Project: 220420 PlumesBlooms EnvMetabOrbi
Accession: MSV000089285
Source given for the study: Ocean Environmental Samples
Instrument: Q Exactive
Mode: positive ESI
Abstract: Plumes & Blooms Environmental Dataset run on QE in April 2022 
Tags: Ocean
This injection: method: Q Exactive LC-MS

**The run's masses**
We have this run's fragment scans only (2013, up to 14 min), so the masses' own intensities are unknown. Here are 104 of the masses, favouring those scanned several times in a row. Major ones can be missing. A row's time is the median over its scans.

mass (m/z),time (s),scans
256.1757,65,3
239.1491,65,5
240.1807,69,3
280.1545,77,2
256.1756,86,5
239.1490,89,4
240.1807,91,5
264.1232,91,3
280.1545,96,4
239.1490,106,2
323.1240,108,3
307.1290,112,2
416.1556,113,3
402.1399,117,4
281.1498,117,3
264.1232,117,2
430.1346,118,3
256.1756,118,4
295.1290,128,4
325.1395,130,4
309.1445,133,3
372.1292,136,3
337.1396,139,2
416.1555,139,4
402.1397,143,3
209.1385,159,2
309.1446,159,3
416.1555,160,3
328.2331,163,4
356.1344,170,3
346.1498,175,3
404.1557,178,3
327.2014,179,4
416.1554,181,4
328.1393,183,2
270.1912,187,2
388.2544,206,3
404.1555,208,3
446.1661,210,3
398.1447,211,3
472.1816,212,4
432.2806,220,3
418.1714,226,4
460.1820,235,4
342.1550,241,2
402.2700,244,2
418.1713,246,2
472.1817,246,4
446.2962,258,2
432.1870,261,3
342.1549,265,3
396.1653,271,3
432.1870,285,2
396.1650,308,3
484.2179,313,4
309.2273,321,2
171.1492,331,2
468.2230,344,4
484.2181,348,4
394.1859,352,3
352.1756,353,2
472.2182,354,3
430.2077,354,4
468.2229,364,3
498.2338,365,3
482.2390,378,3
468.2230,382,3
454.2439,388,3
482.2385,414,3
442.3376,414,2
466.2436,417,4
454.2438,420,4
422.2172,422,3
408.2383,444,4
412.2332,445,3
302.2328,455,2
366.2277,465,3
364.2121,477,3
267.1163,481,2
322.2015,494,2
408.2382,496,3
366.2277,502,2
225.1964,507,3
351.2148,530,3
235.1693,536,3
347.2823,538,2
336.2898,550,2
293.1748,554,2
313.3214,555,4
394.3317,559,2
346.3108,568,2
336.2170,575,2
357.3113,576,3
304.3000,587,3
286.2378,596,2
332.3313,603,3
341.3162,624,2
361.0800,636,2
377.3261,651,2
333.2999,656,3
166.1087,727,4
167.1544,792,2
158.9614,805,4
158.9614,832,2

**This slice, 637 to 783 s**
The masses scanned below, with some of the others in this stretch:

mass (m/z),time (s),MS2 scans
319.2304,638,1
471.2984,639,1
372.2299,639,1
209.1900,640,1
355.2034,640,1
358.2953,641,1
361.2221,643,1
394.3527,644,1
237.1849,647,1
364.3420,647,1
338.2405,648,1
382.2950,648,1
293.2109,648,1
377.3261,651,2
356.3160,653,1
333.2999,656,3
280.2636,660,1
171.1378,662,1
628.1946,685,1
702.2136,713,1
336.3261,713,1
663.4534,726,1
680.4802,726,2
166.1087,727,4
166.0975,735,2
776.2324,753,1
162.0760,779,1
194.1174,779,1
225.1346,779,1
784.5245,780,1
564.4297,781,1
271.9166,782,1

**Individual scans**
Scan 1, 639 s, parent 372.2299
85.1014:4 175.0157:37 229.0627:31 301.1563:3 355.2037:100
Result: Composition C19H35NO4P+; not identified further. Another ion of the same compound would help confirm this.
Peaks: 175.0157: C6H8O4P+; 229.0627: C10H14O4P+; 355.2037: C19H32O4P+

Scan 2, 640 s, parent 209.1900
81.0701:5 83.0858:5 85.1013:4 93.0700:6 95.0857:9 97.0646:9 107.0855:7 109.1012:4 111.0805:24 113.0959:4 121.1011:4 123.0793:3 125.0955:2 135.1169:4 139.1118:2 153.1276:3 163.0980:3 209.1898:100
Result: Composition C14H25O+; not identified further.
Peaks: 81.0701: C6H9+; 83.0858: C6H11+; 85.1013: C6H13+; 93.0700: C7H9+; 95.0857: C7H11+; 97.0646: C6H9O+; 107.0855: C8H11+; 109.1012: C8H13+; 111.0805: C7H11O+; 113.0959: C7H13O+; 121.1011: C9H13+; 125.0955: C8H13O+; 135.1169: C10H15+; 139.1118: C9H15O+; 153.1276: C10H17O+; 209.1898: C14H25O+ precursor

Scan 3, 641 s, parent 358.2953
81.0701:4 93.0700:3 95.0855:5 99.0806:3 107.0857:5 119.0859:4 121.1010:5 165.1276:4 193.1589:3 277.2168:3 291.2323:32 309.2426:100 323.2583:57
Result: Composition C20H40NO4+; not identified further.
Peaks: 95.0855: C7H11+; 107.0857: C8H11+; 121.1010: C9H13+; 165.1276: C11H17O+; 291.2323: C19H31O2+; 309.2426: C19H33O3+; 323.2583: C20H35O3+

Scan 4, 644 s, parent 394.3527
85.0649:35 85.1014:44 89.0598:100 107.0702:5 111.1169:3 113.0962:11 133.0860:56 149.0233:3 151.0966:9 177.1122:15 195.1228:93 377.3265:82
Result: Likely formula C21H44O5 ([M+NH4]+, ion C21H48NO5+). Class: Organooxygen compounds.
Structure candidates for C21H44O5 [M+NH4]+, most likely first: 2-[2-[2-(2-tridecoxyethoxy)ethoxy]ethoxy]ethanol, CCCCCCCCCCCCCOCCOCCOCCOCCO, p=0.39; 2-[2-[2-[2-(11-methyldodecoxy)ethoxy]ethoxy]ethoxy]ethanol, CC(C)CCCCCCCCCCOCCOCCOCCOCCO, p=0.11; CCCCCCCCCC(C)CCOCCOCCOCCOCCO (in silico), p=0.03; none of these, p=0.47
Peaks: 85.0649: C5H9O+; 85.1014: C6H13+; 107.0702: C4H11O3+; 113.0962: C7H13O+; 151.0966: C6H15O4+; 195.1228: C8H19O5+; 377.3265: C21H45O5+

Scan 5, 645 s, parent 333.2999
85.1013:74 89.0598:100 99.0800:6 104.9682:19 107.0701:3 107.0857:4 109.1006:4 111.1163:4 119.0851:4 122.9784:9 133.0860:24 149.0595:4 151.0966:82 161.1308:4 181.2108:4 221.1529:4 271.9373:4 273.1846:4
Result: Likely formula C19H40O4 ([M+H]+, ion C19H41O4+). Class: Organooxygen compounds.
Structure candidates for C19H40O4 [M+H]+, most likely first: 2-[2-(2-tridecoxyethoxy)ethoxy]ethanol, CCCCCCCCCCCCCOCCOCCOCCO, p=0.51; none of these, p=0.49
Peaks: 85.1013: C6H13+; 99.0800: C6H11O+; 107.0857: C8H11+; 109.1006: C8H13+; 151.0966: C6H15O4+

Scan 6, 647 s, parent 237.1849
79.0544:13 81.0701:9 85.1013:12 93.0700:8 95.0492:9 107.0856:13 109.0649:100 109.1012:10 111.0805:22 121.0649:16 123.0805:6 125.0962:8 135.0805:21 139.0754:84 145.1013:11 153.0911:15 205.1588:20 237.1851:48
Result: Composition C15H25O2+; not identified further.
Peaks: 79.0544: C6H7+; 81.0701: C6H9+; 85.1013: C6H13+; 93.0700: C7H9+; 95.0492: C6H7O+; 107.0856: C8H11+; 109.0649: C7H9O+; 109.1012: C8H13+; 111.0805: C7H11O+; 121.0649: C8H9O+; 123.0805: C8H11O+; 125.0962: C8H13O+; 135.0805: C9H11O+; 139.0754: C8H11O2+; 153.0911: C9H13O2+; 205.1588: C14H21O+; 237.1851: C15H25O2+ precursor

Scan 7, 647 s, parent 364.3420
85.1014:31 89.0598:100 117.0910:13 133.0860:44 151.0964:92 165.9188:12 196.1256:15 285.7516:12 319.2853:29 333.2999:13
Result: [M+NH4]+ of C20H42O4; a weak lead is 2-[2-(2-tetradecoxyethoxy)ethoxy]ethanol, CCCCCCCCCCCCCCOCCOCCOCCO or something close to it. Class: Organooxygen compounds.
Structure candidates for C20H42O4 [M+NH4]+, most likely first: 2-[2-(2-tetradecoxyethoxy)ethoxy]ethanol, CCCCCCCCCCCCCCOCCOCCOCCO, p=0.35; none of these, p=0.65
Peaks: 85.1014: C6H13+; 117.0910: C6H13O2+; 151.0964: C6H15O4+; 319.2853: C18H39O4+; 333.2999: C19H41O4+

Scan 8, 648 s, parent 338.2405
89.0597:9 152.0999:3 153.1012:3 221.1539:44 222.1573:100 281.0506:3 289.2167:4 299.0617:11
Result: Best ion formula, uncertain: C20H33O4+. The selected precursor is its M+1 isotope peak.

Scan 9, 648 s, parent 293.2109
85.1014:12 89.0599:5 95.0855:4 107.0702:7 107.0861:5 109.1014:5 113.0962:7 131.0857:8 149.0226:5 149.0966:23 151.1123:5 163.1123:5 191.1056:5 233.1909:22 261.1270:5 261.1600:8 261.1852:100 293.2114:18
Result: Composition C18H29O3+; not identified further.
Peaks: 85.1014: C6H13+; 95.0855: C7H11+; 107.0702: C4H11O3+; 107.0861: C8H11+; 109.1014: C8H13+; 113.0962: C7H13O+; 131.0857: C10H11+; 149.0966: C10H13O+; 151.1123: C10H15O+; 163.1123: C11H15O+; 233.1909: C16H25O+; 261.1852: C17H25O2+; 293.2114: C18H29O3+ precursor

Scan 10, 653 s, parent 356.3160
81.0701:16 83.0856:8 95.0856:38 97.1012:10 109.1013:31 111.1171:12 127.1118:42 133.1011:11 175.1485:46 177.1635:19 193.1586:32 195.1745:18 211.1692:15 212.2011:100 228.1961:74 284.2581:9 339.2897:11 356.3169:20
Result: Composition C21H42NO3+; not identified further.
Peaks: 81.0701: C6H9+; 83.0856: C6H11+; 95.0856: C7H11+; 97.1012: C7H13+; 109.1013: C8H13+; 111.1171: C8H15+; 127.1118: C8H15O+; 133.1011: C10H13+; 175.1485: C13H19+; 177.1635: C13H21+; 193.1586: C13H21O+; 195.1745: C13H23O+; 211.1692: C13H23O2+; 212.2011: C13H26NO+; 228.1961: C13H26NO2+; 284.2581: C17H34NO2+; 339.2897: C21H39O3+; 356.3169: C21H42NO3+ precursor

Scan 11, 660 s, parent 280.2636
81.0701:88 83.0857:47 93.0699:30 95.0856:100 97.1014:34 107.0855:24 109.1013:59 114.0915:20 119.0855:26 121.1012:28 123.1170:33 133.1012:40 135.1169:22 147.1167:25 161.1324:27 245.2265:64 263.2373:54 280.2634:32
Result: Composition C18H34NO+; not identified further. Class: Fatty Acyls.
Peaks: 81.0701: C6H9+; 83.0857: C6H11+; 93.0699: C7H9+; 95.0856: C7H11+; 97.1014: C7H13+; 107.0855: C8H11+; 109.1013: C8H13+; 114.0915: C6H12NO+; 119.0855: C9H11+; 121.1012: C9H13+; 123.1170: C9H15+; 133.1012: C10H13+; 135.1169: C10H15+; 147.1167: C11H15+; 245.2265: C18H29+; 263.2373: C18H31O+; 280.2634: C18H34NO+ precursor

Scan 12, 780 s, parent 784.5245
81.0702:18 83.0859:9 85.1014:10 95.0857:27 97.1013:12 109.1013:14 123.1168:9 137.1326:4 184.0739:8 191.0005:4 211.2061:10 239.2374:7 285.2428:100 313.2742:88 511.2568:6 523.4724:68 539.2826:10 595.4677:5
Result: Fragments are those of a sulfoquinovosyldiacylglycerol. Mass fits SQDG 14:0_16:0, C39H74O12S, as [M+NH4]+. Branching and the place of the chain on the backbone are not determined.
Peaks: 81.0702: C6H9+; 83.0859: C6H11+; 85.1014: C6H13+; 95.0857: C7H11+; 97.1013: C7H13+; 109.1013: C8H13+; 123.1168: C9H15+; 137.1326: C10H17+; 191.0005: C6H7O5S+; 211.2061: C14H27O+; 239.2374: C16H31O+; 285.2428: C17H33O3+; 313.2742: C19H37O3+; 511.2568: C23H43O10S+; 523.4724: C33H63O4+

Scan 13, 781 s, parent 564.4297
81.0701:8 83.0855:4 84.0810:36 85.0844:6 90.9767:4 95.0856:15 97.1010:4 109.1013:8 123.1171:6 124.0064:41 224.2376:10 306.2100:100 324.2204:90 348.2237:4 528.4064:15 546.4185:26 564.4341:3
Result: Likely formula C30H61NO6S ([M+H]+, ion C30H62NO6S+). Class: Fatty Acyls.
Structure candidates for C30H61NO6S [M+H]+, most likely first: CCCCCCCCCCCCCC(O)C(=O)NC(CS(=O)(=O)O)C(O)CCCCCCCCCCCC, p=0.13; none of these, p=0.87
Peaks: 81.0701: C6H9+; 84.0810: C5H10N+; 95.0856: C7H11+; 109.1013: C8H13+; 123.1171: C9H15+; 124.0064: C2H6NO3S+; 224.2376: C15H30N+; 306.2100: C15H32NO3S+; 324.2204: C15H34NO4S+; 546.4185: C30H60NO5S+; 564.4341: C30H62NO6S+ precursor

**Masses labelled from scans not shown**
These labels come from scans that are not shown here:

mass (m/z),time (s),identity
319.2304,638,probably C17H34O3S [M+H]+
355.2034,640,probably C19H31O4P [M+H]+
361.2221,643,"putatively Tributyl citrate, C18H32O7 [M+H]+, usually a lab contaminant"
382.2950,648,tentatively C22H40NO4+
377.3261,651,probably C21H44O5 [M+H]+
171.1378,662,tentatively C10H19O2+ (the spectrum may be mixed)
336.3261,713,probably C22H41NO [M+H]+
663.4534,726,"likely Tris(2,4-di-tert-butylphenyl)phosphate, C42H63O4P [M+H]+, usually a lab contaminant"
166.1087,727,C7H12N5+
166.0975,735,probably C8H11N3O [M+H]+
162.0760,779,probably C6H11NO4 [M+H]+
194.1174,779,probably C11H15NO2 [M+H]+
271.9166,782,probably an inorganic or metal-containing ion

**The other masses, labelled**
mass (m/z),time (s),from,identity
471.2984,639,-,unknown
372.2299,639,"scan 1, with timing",probably [M+NH4]+ of the molecule that gives 355.2034 (C19H31O4P)
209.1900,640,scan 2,C14H25O+
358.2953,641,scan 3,C20H40NO4+
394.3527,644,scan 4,probably C21H44O5 [M+NH4]+
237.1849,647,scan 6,C15H25O2+
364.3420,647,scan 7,"tentatively 2-[2-(2-tetradecoxyethoxy)ethoxy]ethanol or an isomer, C20H42O4 [M+NH4]+, usually a lab contaminant"
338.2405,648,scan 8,perhaps an isotope peak of C20H33O4+
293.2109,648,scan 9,C18H29O3+
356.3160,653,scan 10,C21H42NO3+
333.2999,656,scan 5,probably C19H40O4 [M+H]+
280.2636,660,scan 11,C18H34NO+
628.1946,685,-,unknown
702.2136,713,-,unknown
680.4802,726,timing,"probably [M+NH4]+ of the molecule that gives 663.4534 (likely Tris(2,4-di-tert-butylphenyl)phosphate), usually a lab contaminant"
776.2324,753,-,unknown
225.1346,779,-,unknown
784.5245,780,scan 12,"SQDG 14:0_16:0, C39H74O12S [M+NH4]+"
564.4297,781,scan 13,probably C30H61NO6S [M+H]+

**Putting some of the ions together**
- At 640 s, 2 masses probably come from one molecule, C19H31O4P: 355.2034 [M+H]+ and 372.2299 [M+NH4]+.
- At 726 s, 2 masses probably come from one molecule, likely Tris(2,4-di-tert-butylphenyl)phosphate (C42H63O4P), usually a lab contaminant: 663.4534 [M+H]+ and 680.4802 [M+NH4]+.